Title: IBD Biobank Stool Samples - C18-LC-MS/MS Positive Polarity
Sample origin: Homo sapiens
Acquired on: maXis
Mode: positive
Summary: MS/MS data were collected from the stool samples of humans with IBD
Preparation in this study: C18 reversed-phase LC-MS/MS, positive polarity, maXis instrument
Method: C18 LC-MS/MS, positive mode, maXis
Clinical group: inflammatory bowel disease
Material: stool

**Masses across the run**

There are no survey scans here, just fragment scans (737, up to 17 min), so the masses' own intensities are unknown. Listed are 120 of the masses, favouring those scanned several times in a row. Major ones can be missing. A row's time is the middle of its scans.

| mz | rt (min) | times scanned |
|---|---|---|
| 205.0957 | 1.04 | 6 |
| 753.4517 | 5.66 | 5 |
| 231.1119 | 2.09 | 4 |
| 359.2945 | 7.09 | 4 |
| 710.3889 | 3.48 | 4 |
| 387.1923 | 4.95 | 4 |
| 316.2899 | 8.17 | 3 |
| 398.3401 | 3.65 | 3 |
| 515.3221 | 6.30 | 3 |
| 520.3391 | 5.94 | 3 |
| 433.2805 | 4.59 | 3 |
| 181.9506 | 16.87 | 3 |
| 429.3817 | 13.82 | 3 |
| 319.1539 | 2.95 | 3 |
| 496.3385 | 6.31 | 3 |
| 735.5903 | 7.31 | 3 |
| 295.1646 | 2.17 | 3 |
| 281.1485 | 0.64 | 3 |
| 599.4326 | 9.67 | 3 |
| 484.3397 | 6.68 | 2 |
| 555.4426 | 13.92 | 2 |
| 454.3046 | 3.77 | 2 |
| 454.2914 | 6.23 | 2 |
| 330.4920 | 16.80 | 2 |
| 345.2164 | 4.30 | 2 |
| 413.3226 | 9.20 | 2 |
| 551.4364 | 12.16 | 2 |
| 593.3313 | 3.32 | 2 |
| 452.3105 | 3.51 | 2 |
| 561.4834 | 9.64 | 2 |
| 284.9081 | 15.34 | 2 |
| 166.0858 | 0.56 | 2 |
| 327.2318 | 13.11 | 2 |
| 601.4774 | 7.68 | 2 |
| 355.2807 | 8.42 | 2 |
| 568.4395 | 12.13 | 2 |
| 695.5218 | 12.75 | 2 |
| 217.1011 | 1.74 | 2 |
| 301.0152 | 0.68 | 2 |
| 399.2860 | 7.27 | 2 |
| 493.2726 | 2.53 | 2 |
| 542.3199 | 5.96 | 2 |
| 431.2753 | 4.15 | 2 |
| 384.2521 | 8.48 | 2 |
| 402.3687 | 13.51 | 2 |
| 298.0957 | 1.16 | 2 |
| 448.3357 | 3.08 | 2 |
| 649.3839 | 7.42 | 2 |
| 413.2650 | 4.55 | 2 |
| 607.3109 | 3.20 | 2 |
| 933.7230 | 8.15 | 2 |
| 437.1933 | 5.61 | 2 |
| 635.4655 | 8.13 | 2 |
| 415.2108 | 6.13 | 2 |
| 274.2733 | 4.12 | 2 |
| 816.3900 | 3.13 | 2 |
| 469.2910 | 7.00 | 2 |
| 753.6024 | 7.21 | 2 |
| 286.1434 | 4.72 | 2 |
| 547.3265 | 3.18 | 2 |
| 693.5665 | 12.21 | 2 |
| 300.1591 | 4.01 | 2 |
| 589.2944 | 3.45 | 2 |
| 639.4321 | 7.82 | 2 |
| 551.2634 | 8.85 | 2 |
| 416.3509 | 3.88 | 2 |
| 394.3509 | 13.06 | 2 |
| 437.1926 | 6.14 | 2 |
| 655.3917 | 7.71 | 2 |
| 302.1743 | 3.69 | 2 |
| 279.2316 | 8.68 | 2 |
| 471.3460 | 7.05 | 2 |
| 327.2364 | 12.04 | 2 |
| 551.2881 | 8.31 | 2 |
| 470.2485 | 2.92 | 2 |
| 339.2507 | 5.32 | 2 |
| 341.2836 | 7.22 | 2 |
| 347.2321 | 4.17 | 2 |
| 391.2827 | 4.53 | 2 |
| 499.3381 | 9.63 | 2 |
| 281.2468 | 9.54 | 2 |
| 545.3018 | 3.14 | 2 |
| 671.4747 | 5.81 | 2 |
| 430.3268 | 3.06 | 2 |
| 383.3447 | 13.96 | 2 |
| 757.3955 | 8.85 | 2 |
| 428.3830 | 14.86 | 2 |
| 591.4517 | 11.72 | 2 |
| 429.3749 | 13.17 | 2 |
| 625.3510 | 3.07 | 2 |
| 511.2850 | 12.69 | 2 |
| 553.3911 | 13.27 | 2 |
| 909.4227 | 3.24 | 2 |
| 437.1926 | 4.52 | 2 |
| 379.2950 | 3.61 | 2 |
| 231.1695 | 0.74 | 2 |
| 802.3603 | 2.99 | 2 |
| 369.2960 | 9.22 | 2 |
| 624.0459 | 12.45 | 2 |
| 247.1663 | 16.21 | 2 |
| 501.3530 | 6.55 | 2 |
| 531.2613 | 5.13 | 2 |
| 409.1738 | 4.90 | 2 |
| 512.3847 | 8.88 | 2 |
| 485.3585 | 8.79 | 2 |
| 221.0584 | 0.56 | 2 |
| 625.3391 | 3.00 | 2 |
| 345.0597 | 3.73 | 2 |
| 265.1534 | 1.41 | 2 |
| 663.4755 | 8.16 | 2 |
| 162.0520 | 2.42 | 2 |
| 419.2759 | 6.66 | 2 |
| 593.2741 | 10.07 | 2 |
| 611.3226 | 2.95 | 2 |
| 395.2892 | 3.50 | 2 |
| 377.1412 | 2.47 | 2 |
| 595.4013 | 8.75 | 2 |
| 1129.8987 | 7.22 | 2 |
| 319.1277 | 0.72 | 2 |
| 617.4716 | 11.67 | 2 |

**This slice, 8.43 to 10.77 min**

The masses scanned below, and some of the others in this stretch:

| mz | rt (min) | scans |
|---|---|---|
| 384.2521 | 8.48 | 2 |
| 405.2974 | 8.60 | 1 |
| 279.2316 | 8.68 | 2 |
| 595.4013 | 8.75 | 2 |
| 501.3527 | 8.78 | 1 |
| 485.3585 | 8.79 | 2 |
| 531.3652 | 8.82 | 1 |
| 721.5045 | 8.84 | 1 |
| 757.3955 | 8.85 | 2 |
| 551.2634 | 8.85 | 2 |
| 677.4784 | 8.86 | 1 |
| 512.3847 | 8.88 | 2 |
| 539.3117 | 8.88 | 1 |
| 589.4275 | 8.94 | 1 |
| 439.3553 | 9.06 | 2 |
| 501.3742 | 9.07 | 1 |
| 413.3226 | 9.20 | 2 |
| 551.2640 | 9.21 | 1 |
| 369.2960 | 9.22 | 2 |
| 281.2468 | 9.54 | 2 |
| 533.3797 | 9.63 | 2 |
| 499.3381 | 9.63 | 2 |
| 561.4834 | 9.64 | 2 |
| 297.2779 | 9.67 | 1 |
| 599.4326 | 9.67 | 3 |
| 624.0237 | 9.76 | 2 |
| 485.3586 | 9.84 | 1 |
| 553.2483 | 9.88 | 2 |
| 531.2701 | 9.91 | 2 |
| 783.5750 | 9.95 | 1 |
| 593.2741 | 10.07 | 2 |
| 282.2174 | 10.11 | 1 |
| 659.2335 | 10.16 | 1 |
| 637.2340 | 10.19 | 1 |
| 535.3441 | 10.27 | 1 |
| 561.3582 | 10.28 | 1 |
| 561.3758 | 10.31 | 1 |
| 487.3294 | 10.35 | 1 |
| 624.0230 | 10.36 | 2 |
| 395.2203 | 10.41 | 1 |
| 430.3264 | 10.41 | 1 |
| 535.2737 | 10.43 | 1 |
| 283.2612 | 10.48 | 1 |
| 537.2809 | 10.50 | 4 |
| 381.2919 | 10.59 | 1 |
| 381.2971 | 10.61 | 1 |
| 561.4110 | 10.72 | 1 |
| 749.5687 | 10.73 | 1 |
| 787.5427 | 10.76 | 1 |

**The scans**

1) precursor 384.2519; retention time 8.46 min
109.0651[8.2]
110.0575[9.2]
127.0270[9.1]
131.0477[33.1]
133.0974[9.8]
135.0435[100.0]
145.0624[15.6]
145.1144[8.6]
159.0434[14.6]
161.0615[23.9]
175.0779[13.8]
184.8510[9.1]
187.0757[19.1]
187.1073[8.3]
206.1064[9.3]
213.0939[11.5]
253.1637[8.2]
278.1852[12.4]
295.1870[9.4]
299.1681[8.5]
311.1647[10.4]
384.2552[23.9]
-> Composition C24H34NO3+; not identified further. Class: Benzodioxoles.
Peaks: 384.2552: precursor | 311.1647: C20H23O3+ loss of C4H11N | 278.1852: C17H26O3+• | 187.0757: C12H11O2+ loss of C12H23NO | 159.0434: C10H7O2+ | 135.0435: C8H7O2+ | 131.0477: C9H7O+ | 109.0651: C7H9O+

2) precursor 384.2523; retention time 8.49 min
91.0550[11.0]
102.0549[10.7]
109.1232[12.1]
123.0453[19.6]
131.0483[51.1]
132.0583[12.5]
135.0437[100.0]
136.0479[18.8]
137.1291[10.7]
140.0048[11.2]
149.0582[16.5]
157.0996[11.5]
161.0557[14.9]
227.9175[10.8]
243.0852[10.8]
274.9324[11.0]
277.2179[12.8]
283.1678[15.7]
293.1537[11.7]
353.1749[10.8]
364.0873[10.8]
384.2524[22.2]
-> Likely guineensine, CC(C)CNC(=O)C=CC=CCCCCCCC=Cc1ccc2c(c1)OCO2 or a close isomer (C24H33NO3, [M+H]+).

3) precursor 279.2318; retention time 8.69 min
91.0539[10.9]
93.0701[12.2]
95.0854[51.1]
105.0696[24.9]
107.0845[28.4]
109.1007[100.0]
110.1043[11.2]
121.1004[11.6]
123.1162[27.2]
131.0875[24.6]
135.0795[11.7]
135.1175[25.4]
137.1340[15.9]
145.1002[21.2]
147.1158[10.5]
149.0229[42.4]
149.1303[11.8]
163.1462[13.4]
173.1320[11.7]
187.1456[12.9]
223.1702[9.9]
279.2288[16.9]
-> A weak lead: FA 18:3, C18H30O2, [M+H]+.
Peaks: 279.2288: precursor | 223.1702: C14H23O2+ loss of C4H8 | 147.1158: C11H15+ loss of C7H16O2 | 145.1002: C11H13+ | 135.1175: C10H15+ loss of C8H16O2 | 135.0795: C9H11O+ loss of C9H20O | 123.1162: C9H15+ loss of C9H16O2 | 121.1004: C9H13+ loss of C9H18O2 | 109.1007: C8H13+ loss of C10H18O2 | 107.0845: C8H11+ loss of C10H20O2 | 105.0696: C8H9+ loss of C10H22O2 | 95.0854: C7H11+ loss of C11H20O2 | 93.0701: C7H9+ loss of C11H22O2 | 91.0539: C7H7+ loss of C11H24O2

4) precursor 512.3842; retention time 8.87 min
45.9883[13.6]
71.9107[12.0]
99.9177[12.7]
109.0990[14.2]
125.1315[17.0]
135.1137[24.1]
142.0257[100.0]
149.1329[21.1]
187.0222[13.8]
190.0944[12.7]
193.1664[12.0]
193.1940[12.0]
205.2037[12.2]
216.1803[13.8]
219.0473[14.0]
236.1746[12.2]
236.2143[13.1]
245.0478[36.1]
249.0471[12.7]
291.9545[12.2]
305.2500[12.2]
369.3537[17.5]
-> Tentative composition C29H55NO4P+. This scan alone may not settle the call. Much of the strong signal is not assigned to this ion.

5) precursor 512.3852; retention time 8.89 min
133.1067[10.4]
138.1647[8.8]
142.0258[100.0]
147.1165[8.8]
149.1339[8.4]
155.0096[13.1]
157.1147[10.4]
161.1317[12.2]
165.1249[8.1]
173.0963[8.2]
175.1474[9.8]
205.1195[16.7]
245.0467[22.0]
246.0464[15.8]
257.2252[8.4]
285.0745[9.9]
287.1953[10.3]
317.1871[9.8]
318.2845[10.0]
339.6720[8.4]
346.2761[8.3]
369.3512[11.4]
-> Tentative composition C29H55NO4P+. This scan alone may not settle the call.
Peaks: 369.3512: C27H45+ | 317.1871: C16H30O4P+ loss of C13H25N | 257.2252: C19H29+ | 175.1474: C13H19+ | 173.0963: C12H13O+ | 161.1317: C12H17+ | 147.1165: C11H15+

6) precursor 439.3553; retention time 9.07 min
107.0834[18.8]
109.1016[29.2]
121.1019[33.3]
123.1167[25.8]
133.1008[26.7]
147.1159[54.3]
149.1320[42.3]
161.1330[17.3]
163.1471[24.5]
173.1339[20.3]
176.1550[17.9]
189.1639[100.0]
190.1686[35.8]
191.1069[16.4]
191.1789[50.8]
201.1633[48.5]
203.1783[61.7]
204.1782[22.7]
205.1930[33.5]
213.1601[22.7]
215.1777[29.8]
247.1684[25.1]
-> Composition C30H47O2+; not identified further. Class: Prenol lipids.
Peaks: 247.1684: C16H23O2+ loss of C14H24 | 215.1777: C16H23+ | 203.1783: C15H23+ | 201.1633: C15H21+ | 191.1789: C14H23+ | 191.1069: C12H15O2+ | 189.1639: C14H21+ | 176.1550: C13H20+• | 163.1471: C12H19+ | 161.1330: C12H17+ | 149.1320: C11H17+ | 147.1159: C11H15+ | 133.1008: C10H13+ | 123.1167: C9H15+ | 121.1019: C9H13+ | 109.1016: C8H13+

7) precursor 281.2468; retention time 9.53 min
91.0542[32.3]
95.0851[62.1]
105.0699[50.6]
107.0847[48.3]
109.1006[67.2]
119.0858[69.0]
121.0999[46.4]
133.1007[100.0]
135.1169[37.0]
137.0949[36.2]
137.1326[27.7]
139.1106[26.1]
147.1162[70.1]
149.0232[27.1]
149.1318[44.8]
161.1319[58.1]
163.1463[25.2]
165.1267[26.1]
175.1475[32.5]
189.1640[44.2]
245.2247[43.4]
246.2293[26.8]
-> Likely formula C18H32O2 ([M+H]+, ion C18H33O2+).
Peaks: 245.2247: C18H29+ loss of 2 H2O | 165.1267: C11H17O+ loss of C7H16O | 149.1318: C11H17+ loss of C7H16O2 | 147.1162: C11H15+ | 139.1106: C9H15O+ loss of C9H18O | 137.1326: C10H17+ loss of C8H16O2 | 137.0949: C9H13O+ loss of C9H20O | 135.1169: C10H15+ loss of C8H18O2 | 133.1007: C10H13+ | 121.0999: C9H13+ loss of C9H20O2 | 119.0858: C9H11+ | 109.1006: C8H13+ loss of C10H20O2 | 107.0847: C8H11+ loss of C10H22O2 | 105.0699: C8H9+ | 95.0851: C7H11+ loss of C11H22O2 | 91.0542: C7H7+

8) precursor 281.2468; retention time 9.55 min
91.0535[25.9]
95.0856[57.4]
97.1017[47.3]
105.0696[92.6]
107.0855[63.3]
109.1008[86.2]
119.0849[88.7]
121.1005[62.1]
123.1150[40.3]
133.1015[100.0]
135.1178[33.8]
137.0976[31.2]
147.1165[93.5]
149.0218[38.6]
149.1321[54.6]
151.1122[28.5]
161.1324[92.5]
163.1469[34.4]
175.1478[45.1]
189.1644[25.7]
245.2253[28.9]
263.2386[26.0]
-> Composition C18H33O2+; not identified further.
Peaks: 245.2253: C18H29+ loss of 2 H2O | 163.1469: C12H19+ loss of C6H14O2 | 151.1122: C10H15O+ loss of C8H18O | 149.1321: C11H17+ loss of C7H16O2 | 147.1165: C11H15+ | 135.1178: C10H15+ loss of C8H18O2 | 133.1015: C10H13+ | 121.1005: C9H13+ loss of C9H20O2 | 119.0849: C9H11+ | 109.1008: C8H13+ loss of C10H20O2 | 107.0855: C8H11+ loss of C10H22O2 | 105.0696: C8H9+ | 97.1017: C7H13+ loss of C11H20O2 | 95.0856: C7H11+ loss of C11H22O2 | 91.0535: C7H7+

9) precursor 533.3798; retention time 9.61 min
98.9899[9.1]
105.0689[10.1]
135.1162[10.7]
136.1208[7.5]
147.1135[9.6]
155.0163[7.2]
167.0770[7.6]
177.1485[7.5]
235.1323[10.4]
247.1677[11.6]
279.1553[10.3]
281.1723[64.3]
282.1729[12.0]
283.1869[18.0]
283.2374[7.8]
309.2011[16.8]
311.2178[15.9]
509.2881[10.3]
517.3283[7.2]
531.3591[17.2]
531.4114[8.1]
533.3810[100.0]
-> Candidate ion formulas, none certain: C27H53N2O8+, score 0.09. Small ions: 135.1162 C10H15+.

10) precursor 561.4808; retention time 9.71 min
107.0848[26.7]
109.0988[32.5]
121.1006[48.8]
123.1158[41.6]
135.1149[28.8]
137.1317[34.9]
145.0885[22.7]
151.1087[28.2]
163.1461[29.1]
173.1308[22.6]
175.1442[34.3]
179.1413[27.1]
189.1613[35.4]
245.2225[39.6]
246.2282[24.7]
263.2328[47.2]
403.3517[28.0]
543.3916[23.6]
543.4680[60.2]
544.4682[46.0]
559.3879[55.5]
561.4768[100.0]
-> Mass differences fit H2O to 543.4680. Small ions: 137.1317 C10H17+, 121.1006 C9H13+, 107.0848 C8H11+.

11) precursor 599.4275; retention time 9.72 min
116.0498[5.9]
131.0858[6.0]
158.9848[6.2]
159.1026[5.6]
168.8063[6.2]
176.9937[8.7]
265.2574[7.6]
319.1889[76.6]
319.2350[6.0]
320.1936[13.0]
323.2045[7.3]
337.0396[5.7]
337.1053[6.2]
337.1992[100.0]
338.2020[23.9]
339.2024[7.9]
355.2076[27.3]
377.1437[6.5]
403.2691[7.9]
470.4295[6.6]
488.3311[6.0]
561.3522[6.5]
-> Small ions: 131.0858 C10H11+, 116.0498 C8H6N+.

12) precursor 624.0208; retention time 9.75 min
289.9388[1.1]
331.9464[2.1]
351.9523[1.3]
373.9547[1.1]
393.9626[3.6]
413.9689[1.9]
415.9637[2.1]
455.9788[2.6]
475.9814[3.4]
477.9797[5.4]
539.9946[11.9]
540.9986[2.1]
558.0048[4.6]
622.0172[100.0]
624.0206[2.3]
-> Reads as inorganic or metal-containing ion.

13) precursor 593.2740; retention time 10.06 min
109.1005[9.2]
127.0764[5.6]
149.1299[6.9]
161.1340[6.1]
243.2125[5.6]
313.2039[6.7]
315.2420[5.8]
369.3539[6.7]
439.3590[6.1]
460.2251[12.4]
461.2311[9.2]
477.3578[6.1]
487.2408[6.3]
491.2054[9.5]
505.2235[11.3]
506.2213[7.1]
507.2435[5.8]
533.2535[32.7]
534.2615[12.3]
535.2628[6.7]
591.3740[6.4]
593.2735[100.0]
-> Mass differences fit C2H4O2 to 533.2535, C5H8O4 to 461.2311. Small ions: 109.1005 C8H13+.

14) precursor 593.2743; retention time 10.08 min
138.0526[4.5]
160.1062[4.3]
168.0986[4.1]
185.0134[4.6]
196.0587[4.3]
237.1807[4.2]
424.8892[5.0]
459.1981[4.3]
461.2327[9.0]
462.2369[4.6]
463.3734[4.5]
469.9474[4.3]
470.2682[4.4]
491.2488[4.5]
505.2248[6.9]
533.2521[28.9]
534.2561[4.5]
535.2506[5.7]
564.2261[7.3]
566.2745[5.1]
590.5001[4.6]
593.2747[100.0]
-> Mass differences fit C2H4O2 to 533.2521, C5H8O4 to 461.2327.

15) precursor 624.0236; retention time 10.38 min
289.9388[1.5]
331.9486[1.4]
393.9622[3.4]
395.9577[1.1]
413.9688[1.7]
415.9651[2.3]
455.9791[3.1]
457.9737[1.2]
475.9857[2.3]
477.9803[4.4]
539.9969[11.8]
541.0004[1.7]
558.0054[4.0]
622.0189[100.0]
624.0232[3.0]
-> Reads as inorganic or metal-containing ion.

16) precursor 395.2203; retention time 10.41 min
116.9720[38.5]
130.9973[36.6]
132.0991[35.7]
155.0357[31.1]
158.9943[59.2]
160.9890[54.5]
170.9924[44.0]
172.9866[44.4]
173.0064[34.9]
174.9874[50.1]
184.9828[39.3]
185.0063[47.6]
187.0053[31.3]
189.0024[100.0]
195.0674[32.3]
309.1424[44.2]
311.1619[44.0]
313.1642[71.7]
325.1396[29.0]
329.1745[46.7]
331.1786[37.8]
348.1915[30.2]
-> Unassigned.

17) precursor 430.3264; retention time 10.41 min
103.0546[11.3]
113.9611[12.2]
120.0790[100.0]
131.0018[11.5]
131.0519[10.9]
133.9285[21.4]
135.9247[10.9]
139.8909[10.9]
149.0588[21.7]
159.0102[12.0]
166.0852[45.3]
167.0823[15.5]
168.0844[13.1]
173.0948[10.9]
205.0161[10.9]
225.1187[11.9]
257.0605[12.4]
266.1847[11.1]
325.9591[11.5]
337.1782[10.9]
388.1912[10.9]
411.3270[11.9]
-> Small ions: 103.0546 C8H7+.

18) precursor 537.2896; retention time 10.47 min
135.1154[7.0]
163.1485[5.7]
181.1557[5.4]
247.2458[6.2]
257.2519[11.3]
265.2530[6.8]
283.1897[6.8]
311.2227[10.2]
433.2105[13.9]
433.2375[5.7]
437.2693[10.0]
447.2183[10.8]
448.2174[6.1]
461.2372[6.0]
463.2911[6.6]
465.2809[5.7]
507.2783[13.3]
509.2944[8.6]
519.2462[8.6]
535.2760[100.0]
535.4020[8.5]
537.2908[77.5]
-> Mass differences fit CH2O to 507.2783. Small ions: 163.1485 C12H19+.

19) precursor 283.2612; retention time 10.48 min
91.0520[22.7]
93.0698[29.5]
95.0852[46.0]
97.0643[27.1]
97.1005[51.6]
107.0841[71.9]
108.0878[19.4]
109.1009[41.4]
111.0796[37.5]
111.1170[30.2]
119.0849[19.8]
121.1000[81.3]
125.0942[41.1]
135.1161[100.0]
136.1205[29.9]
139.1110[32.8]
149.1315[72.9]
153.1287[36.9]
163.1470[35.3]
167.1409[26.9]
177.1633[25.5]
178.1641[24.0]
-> Likely formula C18H34O2 ([M+H]+, ion C18H35O2+).
Peaks: 149.1315: C11H17+ | 139.1110: C9H15O+ loss of C9H20O | 135.1161: C10H15+ | 121.1000: C9H13+ | 119.0849: C9H11+ | 111.1170: C8H15+ loss of C10H20O2 | 111.0796: C7H11O+ loss of C11H24O | 109.1009: C8H13+ loss of C10H22O2 | 107.0841: C8H11+ | 97.1005: C7H13+ loss of C11H22O2 | 97.0643: C6H9O+ loss of C12H26O | 95.0852: C7H11+ loss of C11H24O2 | 93.0698: C7H9+

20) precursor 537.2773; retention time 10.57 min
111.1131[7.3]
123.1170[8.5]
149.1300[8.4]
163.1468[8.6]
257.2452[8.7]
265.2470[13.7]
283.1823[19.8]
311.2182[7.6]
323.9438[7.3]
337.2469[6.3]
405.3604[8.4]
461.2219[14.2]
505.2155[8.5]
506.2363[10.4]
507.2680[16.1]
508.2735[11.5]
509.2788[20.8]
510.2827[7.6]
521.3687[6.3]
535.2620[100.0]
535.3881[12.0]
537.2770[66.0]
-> Mass differences fit CH2O to 507.2680, CH5N to 506.2363. Small ions: 123.1170 C9H15+.

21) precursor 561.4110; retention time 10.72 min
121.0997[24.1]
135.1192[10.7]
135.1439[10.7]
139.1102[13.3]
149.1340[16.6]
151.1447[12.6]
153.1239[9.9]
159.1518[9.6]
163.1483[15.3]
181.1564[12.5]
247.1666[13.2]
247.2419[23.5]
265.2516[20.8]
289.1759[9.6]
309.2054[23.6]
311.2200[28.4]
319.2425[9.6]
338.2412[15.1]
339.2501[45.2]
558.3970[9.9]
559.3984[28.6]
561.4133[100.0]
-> Small ions: 163.1483 C12H19+.

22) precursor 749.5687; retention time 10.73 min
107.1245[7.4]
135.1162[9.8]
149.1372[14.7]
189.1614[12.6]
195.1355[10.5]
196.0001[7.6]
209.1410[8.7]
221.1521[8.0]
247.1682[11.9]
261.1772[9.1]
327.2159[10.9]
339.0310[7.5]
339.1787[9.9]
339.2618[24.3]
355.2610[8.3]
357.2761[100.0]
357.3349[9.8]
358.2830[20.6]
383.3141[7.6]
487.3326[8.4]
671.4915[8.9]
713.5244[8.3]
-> Tentative composition C48H77O6+.
Peaks: 383.3141: C23H43O4+ | 357.3349: C22H45O3+ | 357.2761: C24H37O2+ | 355.2610: C24H35O2+ | 339.1787: C18H27O6+ | 327.2159: C18H31O5+ | 247.1682: C16H23O2+ | 221.1521: C14H21O2+ | 135.1162: C10H15+

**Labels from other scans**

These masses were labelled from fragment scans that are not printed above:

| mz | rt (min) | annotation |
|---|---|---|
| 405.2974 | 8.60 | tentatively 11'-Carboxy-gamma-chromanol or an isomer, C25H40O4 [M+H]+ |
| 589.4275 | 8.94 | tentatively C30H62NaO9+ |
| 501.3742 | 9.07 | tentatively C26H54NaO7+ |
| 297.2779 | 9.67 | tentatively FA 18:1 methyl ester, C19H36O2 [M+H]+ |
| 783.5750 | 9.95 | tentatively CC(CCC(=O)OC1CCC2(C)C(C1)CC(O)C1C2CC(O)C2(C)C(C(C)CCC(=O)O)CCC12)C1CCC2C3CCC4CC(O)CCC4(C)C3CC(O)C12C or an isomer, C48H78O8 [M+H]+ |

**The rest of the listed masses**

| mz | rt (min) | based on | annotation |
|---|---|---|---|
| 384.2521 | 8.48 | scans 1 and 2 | likely guineensine or an isomer, C24H33NO3 [M+H]+ |
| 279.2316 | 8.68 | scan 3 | tentatively FA 18:3, C18H30O2 [M+H]+ |
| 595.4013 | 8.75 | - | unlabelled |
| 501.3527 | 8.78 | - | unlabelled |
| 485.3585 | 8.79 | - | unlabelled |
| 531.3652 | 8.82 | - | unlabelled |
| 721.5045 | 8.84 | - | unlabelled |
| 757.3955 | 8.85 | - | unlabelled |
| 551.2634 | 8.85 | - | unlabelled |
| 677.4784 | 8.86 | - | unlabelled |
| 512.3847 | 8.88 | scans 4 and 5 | tentatively C29H55NO4P+ (the spectrum may be mixed) |
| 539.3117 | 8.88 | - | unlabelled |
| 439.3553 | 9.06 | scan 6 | C30H47O2+ |
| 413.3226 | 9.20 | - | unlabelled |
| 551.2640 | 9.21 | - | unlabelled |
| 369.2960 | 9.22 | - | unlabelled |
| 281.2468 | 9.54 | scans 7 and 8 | probably C18H32O2 [M+H]+ |
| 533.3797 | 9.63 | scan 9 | unlabelled |
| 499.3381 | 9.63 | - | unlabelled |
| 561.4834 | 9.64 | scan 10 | unlabelled |
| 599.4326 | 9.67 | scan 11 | unlabelled |
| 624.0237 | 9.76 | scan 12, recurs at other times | probably an inorganic or metal-containing ion (perhaps background, or a peak's tail) |
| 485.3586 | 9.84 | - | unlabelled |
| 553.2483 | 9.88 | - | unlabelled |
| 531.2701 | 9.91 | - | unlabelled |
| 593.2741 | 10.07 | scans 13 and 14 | unlabelled |
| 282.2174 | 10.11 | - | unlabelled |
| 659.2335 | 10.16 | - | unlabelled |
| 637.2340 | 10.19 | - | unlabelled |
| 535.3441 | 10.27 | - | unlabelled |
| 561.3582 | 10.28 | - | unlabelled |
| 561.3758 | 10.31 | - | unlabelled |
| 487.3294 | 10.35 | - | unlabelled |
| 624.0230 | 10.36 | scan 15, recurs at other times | probably an inorganic or metal-containing ion (perhaps background, or a peak's tail) |
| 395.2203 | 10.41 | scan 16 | unlabelled |
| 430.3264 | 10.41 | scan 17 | unlabelled |
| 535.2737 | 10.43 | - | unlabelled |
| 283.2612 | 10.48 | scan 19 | probably C18H34O2 [M+H]+ |
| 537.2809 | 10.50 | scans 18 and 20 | unlabelled |
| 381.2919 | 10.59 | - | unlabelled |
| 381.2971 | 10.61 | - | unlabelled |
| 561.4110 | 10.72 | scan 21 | unlabelled |
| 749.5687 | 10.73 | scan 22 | tentatively C48H77O6+ |
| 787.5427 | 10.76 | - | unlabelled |